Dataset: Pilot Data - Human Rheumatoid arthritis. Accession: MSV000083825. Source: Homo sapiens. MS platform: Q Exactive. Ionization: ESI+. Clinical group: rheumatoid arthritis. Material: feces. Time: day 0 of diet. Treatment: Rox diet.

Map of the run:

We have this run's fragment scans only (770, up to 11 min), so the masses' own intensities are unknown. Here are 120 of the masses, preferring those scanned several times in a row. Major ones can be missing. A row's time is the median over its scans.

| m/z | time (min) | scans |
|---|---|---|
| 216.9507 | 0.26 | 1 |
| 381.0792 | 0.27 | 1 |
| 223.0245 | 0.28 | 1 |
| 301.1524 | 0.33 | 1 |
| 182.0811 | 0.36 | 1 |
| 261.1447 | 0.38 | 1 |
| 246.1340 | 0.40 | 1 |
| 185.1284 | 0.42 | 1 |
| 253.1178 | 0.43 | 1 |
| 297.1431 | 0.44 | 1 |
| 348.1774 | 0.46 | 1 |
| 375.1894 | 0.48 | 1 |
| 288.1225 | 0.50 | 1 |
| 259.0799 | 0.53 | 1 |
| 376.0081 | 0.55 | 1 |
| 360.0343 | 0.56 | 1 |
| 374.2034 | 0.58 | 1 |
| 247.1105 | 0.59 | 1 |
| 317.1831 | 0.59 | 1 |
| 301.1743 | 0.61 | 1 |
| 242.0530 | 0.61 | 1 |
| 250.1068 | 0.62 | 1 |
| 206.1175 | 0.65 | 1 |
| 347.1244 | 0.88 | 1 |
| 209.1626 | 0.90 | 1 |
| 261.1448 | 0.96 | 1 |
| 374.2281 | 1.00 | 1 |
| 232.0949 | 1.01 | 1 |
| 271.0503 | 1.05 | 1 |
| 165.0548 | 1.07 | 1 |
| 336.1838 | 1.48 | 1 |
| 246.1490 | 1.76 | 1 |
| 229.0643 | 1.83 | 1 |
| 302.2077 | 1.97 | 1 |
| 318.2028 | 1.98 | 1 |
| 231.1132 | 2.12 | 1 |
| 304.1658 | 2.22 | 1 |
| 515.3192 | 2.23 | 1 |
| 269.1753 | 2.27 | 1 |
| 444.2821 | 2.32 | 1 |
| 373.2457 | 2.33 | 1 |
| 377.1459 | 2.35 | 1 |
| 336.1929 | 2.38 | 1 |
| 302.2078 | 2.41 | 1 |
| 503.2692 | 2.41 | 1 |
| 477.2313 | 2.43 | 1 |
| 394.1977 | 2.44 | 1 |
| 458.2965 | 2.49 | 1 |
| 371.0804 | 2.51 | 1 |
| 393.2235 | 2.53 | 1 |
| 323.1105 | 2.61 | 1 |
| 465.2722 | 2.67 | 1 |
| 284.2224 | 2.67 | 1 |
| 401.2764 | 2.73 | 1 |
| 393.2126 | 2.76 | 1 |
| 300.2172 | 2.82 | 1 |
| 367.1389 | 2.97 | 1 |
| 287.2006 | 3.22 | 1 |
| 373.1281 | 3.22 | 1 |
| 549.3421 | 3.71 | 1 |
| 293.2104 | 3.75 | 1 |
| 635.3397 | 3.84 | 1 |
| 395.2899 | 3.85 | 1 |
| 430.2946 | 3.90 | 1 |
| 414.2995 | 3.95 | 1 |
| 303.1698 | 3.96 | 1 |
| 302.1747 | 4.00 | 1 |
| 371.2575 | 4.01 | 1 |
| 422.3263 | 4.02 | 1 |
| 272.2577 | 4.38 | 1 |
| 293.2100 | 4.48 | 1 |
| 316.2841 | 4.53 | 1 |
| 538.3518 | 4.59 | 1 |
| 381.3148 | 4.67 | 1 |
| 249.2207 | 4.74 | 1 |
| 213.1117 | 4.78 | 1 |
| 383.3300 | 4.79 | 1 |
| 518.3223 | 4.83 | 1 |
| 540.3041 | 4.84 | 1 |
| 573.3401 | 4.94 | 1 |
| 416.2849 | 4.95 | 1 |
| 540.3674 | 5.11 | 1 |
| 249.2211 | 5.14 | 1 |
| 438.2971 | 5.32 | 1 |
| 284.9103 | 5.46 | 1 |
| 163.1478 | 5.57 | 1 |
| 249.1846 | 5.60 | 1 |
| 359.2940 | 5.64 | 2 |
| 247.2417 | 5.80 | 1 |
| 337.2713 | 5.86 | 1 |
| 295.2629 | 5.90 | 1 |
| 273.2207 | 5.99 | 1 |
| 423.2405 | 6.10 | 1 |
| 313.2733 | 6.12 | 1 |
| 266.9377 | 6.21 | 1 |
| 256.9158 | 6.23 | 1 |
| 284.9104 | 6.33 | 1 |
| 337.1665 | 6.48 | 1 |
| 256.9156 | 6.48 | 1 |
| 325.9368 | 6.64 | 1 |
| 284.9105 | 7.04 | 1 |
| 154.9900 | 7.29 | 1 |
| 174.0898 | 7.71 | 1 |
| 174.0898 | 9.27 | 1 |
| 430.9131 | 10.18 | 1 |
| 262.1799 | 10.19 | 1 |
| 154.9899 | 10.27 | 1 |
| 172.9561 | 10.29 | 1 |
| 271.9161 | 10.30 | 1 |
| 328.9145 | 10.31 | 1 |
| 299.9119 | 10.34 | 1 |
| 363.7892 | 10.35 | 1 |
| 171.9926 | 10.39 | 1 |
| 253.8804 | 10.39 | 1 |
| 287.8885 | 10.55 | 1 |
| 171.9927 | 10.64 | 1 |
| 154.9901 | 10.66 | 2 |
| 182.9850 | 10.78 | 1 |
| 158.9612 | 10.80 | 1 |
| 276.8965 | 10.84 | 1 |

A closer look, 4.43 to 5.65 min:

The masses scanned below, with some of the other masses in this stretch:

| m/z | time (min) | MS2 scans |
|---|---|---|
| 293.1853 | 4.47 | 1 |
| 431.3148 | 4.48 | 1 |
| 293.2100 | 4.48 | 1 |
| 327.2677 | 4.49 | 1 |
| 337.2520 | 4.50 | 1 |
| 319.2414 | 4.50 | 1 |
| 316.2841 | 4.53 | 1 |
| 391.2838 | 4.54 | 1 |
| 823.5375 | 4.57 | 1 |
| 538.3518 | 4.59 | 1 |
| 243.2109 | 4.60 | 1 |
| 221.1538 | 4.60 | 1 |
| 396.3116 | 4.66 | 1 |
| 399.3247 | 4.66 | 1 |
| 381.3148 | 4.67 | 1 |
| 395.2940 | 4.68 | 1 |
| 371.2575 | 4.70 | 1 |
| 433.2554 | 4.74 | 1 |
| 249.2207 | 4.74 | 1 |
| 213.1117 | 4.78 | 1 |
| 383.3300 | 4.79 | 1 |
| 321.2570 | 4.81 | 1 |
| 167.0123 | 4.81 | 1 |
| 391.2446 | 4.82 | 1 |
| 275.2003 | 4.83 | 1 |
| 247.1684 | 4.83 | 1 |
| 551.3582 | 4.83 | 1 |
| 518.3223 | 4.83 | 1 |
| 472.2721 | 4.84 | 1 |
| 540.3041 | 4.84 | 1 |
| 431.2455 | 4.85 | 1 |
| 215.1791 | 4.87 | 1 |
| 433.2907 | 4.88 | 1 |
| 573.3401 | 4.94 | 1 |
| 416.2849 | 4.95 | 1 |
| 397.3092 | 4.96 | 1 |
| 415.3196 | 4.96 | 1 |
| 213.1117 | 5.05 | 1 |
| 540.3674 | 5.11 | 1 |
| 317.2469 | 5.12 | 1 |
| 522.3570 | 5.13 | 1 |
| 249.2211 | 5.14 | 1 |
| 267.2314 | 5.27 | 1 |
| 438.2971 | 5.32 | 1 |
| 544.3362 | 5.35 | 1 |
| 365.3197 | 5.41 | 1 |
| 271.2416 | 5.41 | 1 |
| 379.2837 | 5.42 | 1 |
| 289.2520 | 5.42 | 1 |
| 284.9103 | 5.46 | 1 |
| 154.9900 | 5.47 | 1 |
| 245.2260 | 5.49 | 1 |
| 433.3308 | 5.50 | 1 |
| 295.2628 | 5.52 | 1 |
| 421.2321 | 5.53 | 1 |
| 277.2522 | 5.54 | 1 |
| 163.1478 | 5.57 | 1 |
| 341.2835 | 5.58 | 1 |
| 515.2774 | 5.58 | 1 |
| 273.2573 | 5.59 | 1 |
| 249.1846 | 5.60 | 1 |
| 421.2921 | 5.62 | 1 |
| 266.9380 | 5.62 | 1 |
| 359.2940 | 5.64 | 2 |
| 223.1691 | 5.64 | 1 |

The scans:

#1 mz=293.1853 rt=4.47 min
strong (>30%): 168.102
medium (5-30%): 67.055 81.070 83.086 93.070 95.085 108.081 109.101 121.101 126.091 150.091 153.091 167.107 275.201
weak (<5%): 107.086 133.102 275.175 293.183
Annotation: Composition C16H25N2O3+; not identified further. A better scan would help confirm this. Estimated probability 0.94.
Peaks:
67.055: C5H7+
81.070: C6H9+
83.086: C6H11+
93.070: C7H9+
95.085: C7H11+
108.081: C7H10N+
109.101: C8H13+
121.101: C9H13+
126.091: C7H12NO+
133.102: C10H13+
150.091: C9H12NO+
153.091: C9H13O2+
167.107: C10H15O2+
168.102: C9H14NO2+
275.175: C16H23N2O2+ loss of H2O
293.183: precursor

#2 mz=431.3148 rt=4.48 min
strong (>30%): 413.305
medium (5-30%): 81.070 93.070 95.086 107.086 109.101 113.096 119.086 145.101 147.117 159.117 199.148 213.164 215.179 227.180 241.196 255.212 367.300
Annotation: Composition C27H43O4+; not identified further. Estimated probability 1.00. Likely class: Steroids and steroid derivatives.
Peaks:
81.070: C6H9+
93.070: C7H9+
95.086: C7H11+
107.086: C8H11+
109.101: C8H13+
113.096: C7H13O+
119.086: C9H11+
145.101: C11H13+
147.117: C11H15+
159.117: C12H15+
199.148: C15H19+
213.164: C16H21+
215.179: C16H23+
227.180: C17H23+
241.196: C18H25+
255.212: C19H27+
367.300: C26H39O+ loss of CH2O2 + H2O
413.305: C27H41O3+ loss of H2O

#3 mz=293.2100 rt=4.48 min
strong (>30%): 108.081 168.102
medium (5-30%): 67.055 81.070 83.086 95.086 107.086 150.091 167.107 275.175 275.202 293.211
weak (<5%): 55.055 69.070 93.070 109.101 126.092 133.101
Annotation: Composition C18H29O3+; not identified further. Some main peaks are unassigned, so the spectrum may be mixed.

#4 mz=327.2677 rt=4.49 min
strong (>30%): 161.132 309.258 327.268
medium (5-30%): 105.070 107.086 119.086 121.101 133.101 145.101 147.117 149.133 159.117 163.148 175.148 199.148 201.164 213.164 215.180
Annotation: Composition C23H35O+; not identified further. Estimated probability 1.00. Likely class: Steroids and steroid derivatives.
Peaks:
105.070: C8H9+
107.086: C8H11+
119.086: C9H11+
121.101: C9H13+
133.101: C10H13+
145.101: C11H13+
147.117: C11H15+
149.133: C11H17+
159.117: C12H15+
161.132: C12H17+
163.148: C12H19+
175.148: C13H19+
199.148: C15H19+
201.164: C15H21+
213.164: C16H21+
215.180: C16H23+
309.258: C23H33+ loss of H2O
327.268: precursor

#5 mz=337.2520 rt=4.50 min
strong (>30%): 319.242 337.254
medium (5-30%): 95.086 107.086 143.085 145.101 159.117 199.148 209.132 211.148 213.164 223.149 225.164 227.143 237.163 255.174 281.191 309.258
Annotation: Composition C24H33O+; not identified further. Estimated probability 0.90.
Peaks:
95.086: C7H11+
107.086: C8H11+
143.085: C11H11+
145.101: C11H13+
159.117: C12H15+
199.148: C15H19+
209.132: C16H17+
211.148: C16H19+
213.164: C16H21+
223.149: C17H19+
225.164: C17H21+
227.143: C16H19O+
237.163: C18H21+
255.174: C18H23O+ loss of C6H10
281.191: C20H25O+ loss of C4H8
309.258: C23H33+ loss of CO
319.242: C24H31+ loss of H2O
337.254: precursor

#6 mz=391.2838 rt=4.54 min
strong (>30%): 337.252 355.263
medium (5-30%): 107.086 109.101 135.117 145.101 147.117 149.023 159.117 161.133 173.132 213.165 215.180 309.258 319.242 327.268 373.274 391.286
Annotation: Tentatively 12-Ketolithocholic acid, CC(CCC(=O)O)C1CCC2C3CCC4CC(O)CCC4(C)C3CC(=O)C12C (C24H38O4, [M+H]+). Estimated probability 0.59. Likely class: Steroids and steroid derivatives.
Peaks:
107.086: C8H11+
109.101: C8H13+
135.117: C10H15+
145.101: C11H13+
147.117: C11H15+
149.023: C8H5O3+
159.117: C12H15+
161.133: C12H17+
173.132: C13H17+
213.165: C16H21+
215.180: C16H23+
309.258: C23H33+
319.242: C24H31+
327.268: C23H35O+ loss of CH2O2 + H2O
337.252: C24H33O+ loss of 3 H2O
355.263: C24H35O2+ loss of 2 H2O
373.274: C24H37O3+ loss of H2O
391.286: precursor
Structure candidates for C24H38O4 [M+H]+, most likely first:
59% 12-Ketolithocholic acid, CC(CCC(=O)O)C1CCC2C3CCC4CC(O)CCC4(C)C3CC(=O)C12C
4% 3a,7k-chenodeoxy-cholic-acid, CC(CCC(=O)O)C1CCC2C3C(=O)CC4CC(O)CCC4(C)C3CCC12C
4% 3beta-Hydroxy-11-oxo-5beta-cholan-24-oic Acid, CC(CCC(=O)O)C1CCC2C3CCC4CC(O)CCC4(C)C3C(=O)CC12C
3% 7beta-Hydroxy-12-oxo-5beta-cholan-24-oic Acid, CC(CCC(=O)O)C1CCC2C3C(O)CC4CCCCC4(C)C3CC(=O)C12C
30% not listed

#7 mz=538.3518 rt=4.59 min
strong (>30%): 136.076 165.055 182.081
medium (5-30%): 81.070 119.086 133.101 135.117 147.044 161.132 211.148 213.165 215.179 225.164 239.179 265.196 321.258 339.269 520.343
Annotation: Composition C33H48NO5+; not identified further. Estimated probability 1.00. Likely class: Steroids and steroid derivatives.
Peaks:
81.070: C6H9+
119.086: C9H11+
133.101: C10H13+
135.117: C10H15+
136.076: C8H10NO+
147.044: C9H7O2+
161.132: C12H17+
165.055: C9H9O3+
182.081: C9H12NO3+
211.148: C16H19+
215.179: C16H23+
225.164: C17H21+
239.179: C18H23+
265.196: C20H25+
321.258: C24H33+
339.269: C24H35O+
520.343: C33H46NO4+ loss of H2O

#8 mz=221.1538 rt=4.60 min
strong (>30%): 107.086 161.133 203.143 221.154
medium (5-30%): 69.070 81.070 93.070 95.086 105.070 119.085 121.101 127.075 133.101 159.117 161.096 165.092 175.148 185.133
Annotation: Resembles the [M+H-H2O]+ spectrum of Walleminone (C=C1CC(O)C(O)C(C)C(=O)CC2C1CC2(C)C, m/z 235.1693); the precursor differs by -CH2. Ion formula C14H21O2+. The scaffold is a hypothesis.
Peaks:
69.070: C5H9+
81.070: C6H9+
93.070: C7H9+
95.086: C7H11+
105.070: C8H9+
107.086: C8H11+
119.085: C9H11+
121.101: C9H13+
127.075: C7H11O2+ loss of C7H10
133.101: C10H13+ loss of C4H8O2
159.117: C12H15+ loss of C2H6O2
161.096: C11H13O+ loss of C3H8O
161.133: C12H17+ loss of C2H4O2
165.092: C10H13O2+ loss of C4H8
175.148: C13H19+ loss of CH2O2
185.133: C14H17+ loss of 2 H2O
203.143: C14H19O+ loss of H2O
221.154: precursor

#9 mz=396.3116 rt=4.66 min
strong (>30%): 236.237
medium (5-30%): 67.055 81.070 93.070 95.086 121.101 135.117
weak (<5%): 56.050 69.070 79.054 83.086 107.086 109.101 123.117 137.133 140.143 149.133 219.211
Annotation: Composition C23H42NO4+; not identified further. Estimated probability 0.94. Likely class: Fatty Acyls.
Peaks:
67.055: C5H7+
81.070: C6H9+
93.070: C7H9+
95.086: C7H11+
107.086: C8H11+
109.101: C8H13+
121.101: C9H13+
123.117: C9H15+
135.117: C10H15+
137.133: C10H17+
140.143: C9H18N+
149.133: C11H17+
236.237: C16H30N+

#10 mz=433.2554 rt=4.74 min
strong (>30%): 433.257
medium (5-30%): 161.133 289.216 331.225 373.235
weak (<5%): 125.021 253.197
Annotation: Best ion formula, uncertain: C23H38NaO6+. Estimated probability 0.89.
Peaks:
125.021: C4H6NaO3+
161.133: C12H17+
289.216: C19H29O2+
331.225: C19H32NaO3+
373.235: C21H34NaO4+ loss of C2H4O2
433.257: precursor

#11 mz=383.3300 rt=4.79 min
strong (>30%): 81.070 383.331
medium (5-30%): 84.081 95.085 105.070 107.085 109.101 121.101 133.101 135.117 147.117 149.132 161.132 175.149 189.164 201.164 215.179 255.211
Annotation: By mass alone: 161.132 C12H17+, 149.132 C11H17+, 147.117 C11H15+, 135.117 C10H15+, 133.101 C10H13+, 121.101 C9H13+, 109.101 C8H13+, 107.085 C8H11+, 105.070 C8H9+, 95.085 C7H11+, 84.081 C5H10N+, 81.070 C6H9+. Often a marker: 84.081 (lysine or pipecolate immonium); isomers are possible. No confident formula. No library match.

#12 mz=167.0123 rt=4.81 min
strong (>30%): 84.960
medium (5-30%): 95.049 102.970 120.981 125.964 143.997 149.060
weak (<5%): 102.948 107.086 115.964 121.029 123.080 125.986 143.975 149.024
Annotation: Likely inorganic or metal-containing ion. Estimated probability 0.80.

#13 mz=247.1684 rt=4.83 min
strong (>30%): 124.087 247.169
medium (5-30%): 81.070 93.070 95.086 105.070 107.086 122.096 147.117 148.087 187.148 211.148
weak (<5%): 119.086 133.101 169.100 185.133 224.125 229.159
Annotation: Best ion formula, uncertain: C16H23O2+.

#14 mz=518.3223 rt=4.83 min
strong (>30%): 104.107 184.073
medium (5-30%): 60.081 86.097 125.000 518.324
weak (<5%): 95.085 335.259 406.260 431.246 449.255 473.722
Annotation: Fragments are those of a lysophosphatidylcholine. Mass fits LPC 18:3, C26H48NO7P, as [M+H]+.
Peaks:
60.081: C3H10N+
86.097: C5H12N+
104.107: C5H14NO+
125.000: C2H6O4P+
184.073: C5H15NO4P+
518.324: precursor

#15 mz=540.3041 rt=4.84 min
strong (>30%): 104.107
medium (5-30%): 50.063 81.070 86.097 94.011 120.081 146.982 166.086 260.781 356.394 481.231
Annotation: Elutes with scan 14, and together they fit one molecule, C26H48NO7P, as [M+H]+ there and [M+Na]+ here. That would make the ion C26H48NNaO7P+.
Peaks:
81.070: C6H9+
86.097: C5H12N+
104.107: C5H14NO+
120.081: C8H10N+
146.982: C2H5NaO4P+
166.086: C9H12NO2+
481.231: C23H39NaO7P+ loss of C3H9N

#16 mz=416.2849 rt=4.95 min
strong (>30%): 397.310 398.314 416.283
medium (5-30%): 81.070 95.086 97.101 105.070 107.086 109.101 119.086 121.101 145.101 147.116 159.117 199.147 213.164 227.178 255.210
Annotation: By mass alone: 159.117 C12H15+, 147.116 C11H15+, 145.101 C11H13+, 121.101 C9H13+, 119.086 C9H11+, 109.101 C8H13+, 107.086 C8H11+, 105.070 C8H9+, 97.101 C7H13+, 95.086 C7H11+, 81.070 C6H9+. No confident formula. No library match.

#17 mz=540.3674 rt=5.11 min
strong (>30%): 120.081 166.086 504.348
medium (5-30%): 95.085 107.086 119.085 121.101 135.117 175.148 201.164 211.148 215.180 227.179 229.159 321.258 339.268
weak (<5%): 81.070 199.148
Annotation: Tentatively Phe-DCA, CC(CCC(=O)NC(Cc1ccccc1)C(=O)O)C1CCC2C3CCC4CC(O)CCC4(C)C3CC(O)C12C (C33H49NO5, [M+H]+). Estimated probability 0.69. Likely class: Steroids and steroid derivatives.
Peaks:
81.070: C6H9+
95.085: C7H11+
107.086: C8H11+
119.085: C9H11+
120.081: C8H10N+
121.101: C9H13+
135.117: C10H15+
166.086: C9H12NO2+
175.148: C13H19+
199.148: C15H19+
201.164: C15H21+
211.148: C16H19+
215.180: C16H23+
227.179: C17H23+
229.159: C16H21O+
321.258: C24H33+
339.268: C24H35O+
504.348: C33H46NO3+ loss of 2 H2O
Structure candidates for C33H49NO5 [M+H]+, most likely first:
69% Phe-DCA, CC(CCC(=O)NC(Cc1ccccc1)C(=O)O)C1CCC2C3CCC4CC(O)CCC4(C)C3CC(O)C12C
4% Phenylalanine conjugated chenodeoxycholic acid, CC(CCC(=O)NC(Cc1ccccc1)C(=O)O)C1CCC2C3C(O)CC4CC(O)CCC4(C)C3CCC12C
27% not listed

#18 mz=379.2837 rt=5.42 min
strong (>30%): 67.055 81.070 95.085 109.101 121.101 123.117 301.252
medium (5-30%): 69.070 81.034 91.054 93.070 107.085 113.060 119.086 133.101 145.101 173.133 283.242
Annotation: Ion C23H39O4+, likely [M+H]+ of C23H38O4; structure open. Estimated probability 0.82.
Peaks:
67.055: C5H7+
69.070: C5H9+
81.034: C5H5O+
81.070: C6H9+
91.054: C7H7+
93.070: C7H9+
95.085: C7H11+
107.085: C8H11+
109.101: C8H13+
113.060: C6H9O2+
119.086: C9H11+
121.101: C9H13+
123.117: C9H15+
133.101: C10H13+
145.101: C11H13+
173.133: C13H17+
283.242: C21H31+
301.252: C21H33O+ loss of C2H6O3
Structure candidates for C23H38O4 [M+H]+, most likely first:
18% Persenone A, CCCCCC=CCC=CCCCCCC=CC(=O)CC(O)COC(C)=O
82% not listed

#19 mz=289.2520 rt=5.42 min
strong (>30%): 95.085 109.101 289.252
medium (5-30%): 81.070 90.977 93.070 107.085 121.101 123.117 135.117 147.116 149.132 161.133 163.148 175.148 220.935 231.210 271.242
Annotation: Composition C20H33O+; not identified further. Estimated probability 1.00.
Peaks:
81.070: C6H9+
93.070: C7H9+
95.085: C7H11+
107.085: C8H11+
109.101: C8H13+
121.101: C9H13+
123.117: C9H15+
135.117: C10H15+
147.116: C11H15+
149.132: C11H17+
161.133: C12H17+
163.148: C12H19+
175.148: C13H19+
231.210: C17H27+ loss of C3H6O
271.242: C20H31+ loss of H2O
289.252: precursor

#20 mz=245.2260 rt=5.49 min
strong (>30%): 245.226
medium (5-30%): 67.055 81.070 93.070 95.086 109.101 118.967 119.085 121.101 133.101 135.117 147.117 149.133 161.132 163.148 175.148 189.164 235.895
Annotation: Composition C18H29+; not identified further. Estimated probability 1.00.
Peaks:
67.055: C5H7+
81.070: C6H9+
93.070: C7H9+
95.086: C7H11+
109.101: C8H13+
119.085: C9H11+
121.101: C9H13+
133.101: C10H13+
135.117: C10H15+
147.117: C11H15+ loss of C7H14
149.133: C11H17+ loss of C7H12
161.132: C12H17+ loss of C6H12
163.148: C12H19+ loss of C6H10
175.148: C13H19+ loss of C5H10
189.164: C14H21+ loss of C4H8
245.226: precursor

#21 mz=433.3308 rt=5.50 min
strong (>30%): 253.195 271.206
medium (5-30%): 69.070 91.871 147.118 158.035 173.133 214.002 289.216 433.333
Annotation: Ion C27H45O4+, likely [M+H]+ of C27H44O4; structure open. Estimated probability 0.98. Likely class: Prenol lipids.
Peaks:
69.070: C5H9+
173.133: C13H17+
271.206: C19H27O+
289.216: C19H29O2+
433.333: precursor
Structure candidates for C27H44O4 [M+H]+, most likely first:
35% Gitogenin, CC1CCC2(OC1)OC1CC3C4CCC5CC(O)C(O)CC5(C)C4CCC3(C)C1C2C
8% CC1CCC2(OC1)OC1CC3C4CCC5C(O)C(O)CCC5(C)C4CCC3(C)C1C2C
7% 5beta-spirostan-1beta,3alpha-diol, CC1CCC2(OC1)OC1CC3C4CCC5CC(O)CC(O)C5(C)C4CCC3(C)C1C2C
6% Rockogenin, CC1CCC2(OC1)OC1CC3C4CCC5CC(O)CCC5(C)C4CC(O)C3(C)C1C2C
5% Chlorogenin, CC1CCC2(OC1)OC1CC3C4CC(O)C5CC(O)CCC5(C)C4CCC3(C)C1C2C
39% not listed

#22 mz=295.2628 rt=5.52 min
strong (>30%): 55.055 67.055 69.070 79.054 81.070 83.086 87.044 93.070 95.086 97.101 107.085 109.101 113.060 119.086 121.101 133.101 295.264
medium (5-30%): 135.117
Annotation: Composition C19H35O2+; not identified further. Estimated probability 0.99.
Peaks:
55.055: C4H7+
67.055: C5H7+
69.070: C5H9+
79.054: C6H7+
81.070: C6H9+
83.086: C6H11+
87.044: C4H7O2+
93.070: C7H9+
95.086: C7H11+
97.101: C7H13+
107.085: C8H11+
109.101: C8H13+
113.060: C6H9O2+
119.086: C9H11+
121.101: C9H13+
133.101: C10H13+
135.117: C10H15+
295.264: precursor

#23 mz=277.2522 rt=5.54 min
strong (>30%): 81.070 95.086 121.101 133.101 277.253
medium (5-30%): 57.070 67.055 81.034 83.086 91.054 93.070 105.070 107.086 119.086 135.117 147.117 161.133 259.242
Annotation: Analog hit: 2,4,6-Tri-tert-butylphenol | CC(C)(C)c1cc(C(C)(C)C)c(O)c(C(C)(C)C)c1 | [M+H]+ | delta +14.0157 | +CH2. So [M+H]+ of C19H32O. Most simply one more CH2 (methylated form or homolog), position undetermined. Treat the relationship as a lead only.
Peaks:
57.070: C4H9+
67.055: C5H7+
81.070: C6H9+
83.086: C6H11+
91.054: C7H7+
93.070: C7H9+
95.086: C7H11+
105.070: C8H9+
107.086: C8H11+
119.086: C9H11+
121.101: C9H13+
133.101: C10H13+
135.117: C10H15+
147.117: C11H15+
161.133: C12H17+
259.242: C19H31+ loss of H2O
277.253: precursor

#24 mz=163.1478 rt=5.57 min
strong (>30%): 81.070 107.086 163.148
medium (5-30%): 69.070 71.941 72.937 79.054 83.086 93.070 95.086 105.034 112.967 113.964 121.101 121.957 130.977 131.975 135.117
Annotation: Composition C12H19+; not identified further. Estimated probability 0.99.
Peaks:
69.070: C5H9+ loss of C7H10
79.054: C6H7+ loss of C6H12
81.070: C6H9+ loss of C6H10
83.086: C6H11+ loss of C6H8
93.070: C7H9+ loss of C5H10
95.086: C7H11+ loss of C5H8
107.086: C8H11+ loss of C4H8
121.101: C9H13+ loss of C3H6
135.117: C10H15+ loss of C2H4
163.148: precursor

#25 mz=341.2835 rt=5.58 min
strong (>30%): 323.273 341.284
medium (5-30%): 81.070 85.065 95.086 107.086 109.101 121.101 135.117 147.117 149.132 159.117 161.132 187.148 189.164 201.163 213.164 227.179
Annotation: Composition C24H37O+; not identified further. Estimated probability 1.00. Likely class: Steroids and steroid derivatives.
Peaks:
81.070: C6H9+
85.065: C5H9O+
95.086: C7H11+
107.086: C8H11+
109.101: C8H13+
121.101: C9H13+
135.117: C10H15+
147.117: C11H15+
149.132: C11H17+
159.117: C12H15+
161.132: C12H17+
187.148: C14H19+
189.164: C14H21+
201.163: C15H21+
213.164: C16H21+
227.179: C17H23+
323.273: C24H35+ loss of H2O
341.284: precursor
Structure candidates, most likely first:
4% CC(CCC=O)C1CCC2C3CCC4CC(O)CCC4(C)C3=CCC12C as [M+H-H2O]+
3% CC(=O)CCCC1CCC2C3CC=C4CC(O)CCC4(C)C3CCC12C as [M+H-H2O]+
3% Lithocholic acid, CC(CCC(=O)O)C1CCC2C3CCC4CC(O)CCC4(C)C3CCC12C as [M+H-2H2O]+
90% not listed

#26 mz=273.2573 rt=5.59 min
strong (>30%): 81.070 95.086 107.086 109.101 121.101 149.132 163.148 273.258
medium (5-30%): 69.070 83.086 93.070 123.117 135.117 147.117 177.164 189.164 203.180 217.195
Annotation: Composition C20H33+; not identified further. Estimated probability 1.00.
Peaks:
69.070: C5H9+
81.070: C6H9+
83.086: C6H11+
93.070: C7H9+
95.086: C7H11+
107.086: C8H11+
109.101: C8H13+
121.101: C9H13+
123.117: C9H15+
135.117: C10H15+
147.117: C11H15+
149.132: C11H17+
163.148: C12H19+
177.164: C13H21+ loss of C7H12
189.164: C14H21+ loss of C6H12
203.180: C15H23+ loss of C5H10
217.195: C16H25+ loss of C4H8
273.258: precursor

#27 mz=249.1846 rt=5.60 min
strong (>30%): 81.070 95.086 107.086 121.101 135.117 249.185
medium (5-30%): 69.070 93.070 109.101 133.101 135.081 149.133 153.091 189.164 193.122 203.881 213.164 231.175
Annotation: Composition C16H25O2+; not identified further. Estimated probability 1.00.
Peaks:
69.070: C5H9+
81.070: C6H9+
93.070: C7H9+
95.086: C7H11+
107.086: C8H11+
109.101: C8H13+
121.101: C9H13+
133.101: C10H13+
135.081: C9H11O+
135.117: C10H15+
149.133: C11H17+
153.091: C9H13O2+ loss of C7H12
189.164: C14H21+ loss of C2H4O2
193.122: C12H17O2+ loss of C4H8
213.164: C16H21+ loss of 2 H2O
231.175: C16H23O+ loss of H2O
249.185: precursor

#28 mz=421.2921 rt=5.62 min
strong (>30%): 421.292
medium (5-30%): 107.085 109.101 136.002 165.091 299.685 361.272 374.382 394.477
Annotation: Best ion formula, uncertain: C23H42NaO5+. Estimated probability 0.50.
Peaks:
107.085: C8H11+
109.101: C8H13+
165.091: C10H13O2+
361.272: C21H38NaO3+ loss of C2H4O2
421.292: precursor

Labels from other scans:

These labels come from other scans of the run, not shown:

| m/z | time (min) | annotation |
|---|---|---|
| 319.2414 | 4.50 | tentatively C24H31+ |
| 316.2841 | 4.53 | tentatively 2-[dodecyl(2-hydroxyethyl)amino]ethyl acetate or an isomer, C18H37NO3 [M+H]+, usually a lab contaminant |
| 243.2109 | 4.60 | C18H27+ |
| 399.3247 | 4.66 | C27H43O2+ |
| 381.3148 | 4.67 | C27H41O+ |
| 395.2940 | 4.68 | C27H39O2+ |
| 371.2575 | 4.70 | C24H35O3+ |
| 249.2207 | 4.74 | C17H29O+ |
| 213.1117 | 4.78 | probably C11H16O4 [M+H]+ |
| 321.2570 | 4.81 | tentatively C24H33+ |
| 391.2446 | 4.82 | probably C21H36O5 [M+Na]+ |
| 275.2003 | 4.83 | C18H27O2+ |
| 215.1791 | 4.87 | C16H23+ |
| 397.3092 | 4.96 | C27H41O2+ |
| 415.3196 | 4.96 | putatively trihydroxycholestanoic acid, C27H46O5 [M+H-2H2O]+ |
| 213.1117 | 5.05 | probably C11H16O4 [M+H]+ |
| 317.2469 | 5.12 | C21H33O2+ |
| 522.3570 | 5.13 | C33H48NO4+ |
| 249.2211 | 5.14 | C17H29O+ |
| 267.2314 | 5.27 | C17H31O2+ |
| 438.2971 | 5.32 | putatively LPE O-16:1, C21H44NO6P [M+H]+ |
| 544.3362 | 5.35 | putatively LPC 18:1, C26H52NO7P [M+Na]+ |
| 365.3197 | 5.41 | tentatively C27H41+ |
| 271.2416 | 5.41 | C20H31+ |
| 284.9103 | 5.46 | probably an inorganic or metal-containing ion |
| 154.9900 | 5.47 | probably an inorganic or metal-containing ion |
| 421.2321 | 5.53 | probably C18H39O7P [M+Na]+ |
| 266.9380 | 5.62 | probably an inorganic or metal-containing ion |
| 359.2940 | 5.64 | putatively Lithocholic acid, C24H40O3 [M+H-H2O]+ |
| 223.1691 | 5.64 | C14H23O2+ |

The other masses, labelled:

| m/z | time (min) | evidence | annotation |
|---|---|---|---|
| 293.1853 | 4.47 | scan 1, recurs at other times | probably C16H25N2O3+ (perhaps background, or a peak's tail) |
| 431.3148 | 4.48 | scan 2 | C27H43O4+ |
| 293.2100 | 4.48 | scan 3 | probably C18H29O3+ (the spectrum may be mixed) |
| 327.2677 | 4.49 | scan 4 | C23H35O+ |
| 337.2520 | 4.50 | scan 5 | C24H33O+ |
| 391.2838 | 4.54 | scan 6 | tentatively 12-Ketolithocholic acid, C24H38O4 [M+H]+ |
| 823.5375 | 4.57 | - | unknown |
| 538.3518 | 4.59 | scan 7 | C33H48NO5+ |
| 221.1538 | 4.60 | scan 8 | C14H21O2+ |
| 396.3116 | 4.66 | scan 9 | C23H42NO4+ |
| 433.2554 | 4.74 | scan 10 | tentatively C23H38NaO6+ |
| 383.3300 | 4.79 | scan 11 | unknown |
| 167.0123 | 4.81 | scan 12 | probably an inorganic or metal-containing ion |
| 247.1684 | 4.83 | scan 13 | tentatively C16H23O2+ |
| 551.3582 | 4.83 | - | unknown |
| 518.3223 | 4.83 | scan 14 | LPC 18:3, C26H48NO7P [M+H]+ |
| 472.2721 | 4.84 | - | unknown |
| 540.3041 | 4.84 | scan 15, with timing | probably [M+Na]+ of the molecule that gives 518.3223 (LPC 18:3) |
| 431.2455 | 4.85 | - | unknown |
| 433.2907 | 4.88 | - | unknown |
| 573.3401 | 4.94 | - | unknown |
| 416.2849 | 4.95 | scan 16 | unknown |
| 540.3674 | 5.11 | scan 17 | tentatively Phe-DCA, C33H49NO5 [M+H]+ |
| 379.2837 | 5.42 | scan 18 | probably C23H38O4 [M+H]+ |
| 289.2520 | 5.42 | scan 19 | C20H33O+ |
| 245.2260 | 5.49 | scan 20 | C18H29+ |
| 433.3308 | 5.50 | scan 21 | probably C27H44O4 [M+H]+ |
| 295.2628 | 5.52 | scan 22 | C19H35O2+ |
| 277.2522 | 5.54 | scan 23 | probably C19H32O [M+H]+ |
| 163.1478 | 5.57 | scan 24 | C12H19+ |
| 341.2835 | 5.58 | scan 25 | C24H37O+ |
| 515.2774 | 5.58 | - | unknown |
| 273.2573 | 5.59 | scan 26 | C20H33+ |
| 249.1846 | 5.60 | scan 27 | C16H25O2+ |
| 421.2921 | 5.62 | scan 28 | tentatively C23H42NaO5+ |

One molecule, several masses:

- At 4.83 min, 2 masses probably come from one molecule, LPC 18:3 (C26H48NO7P): 518.3223 [M+H]+ and 540.3041 [M+Na]+.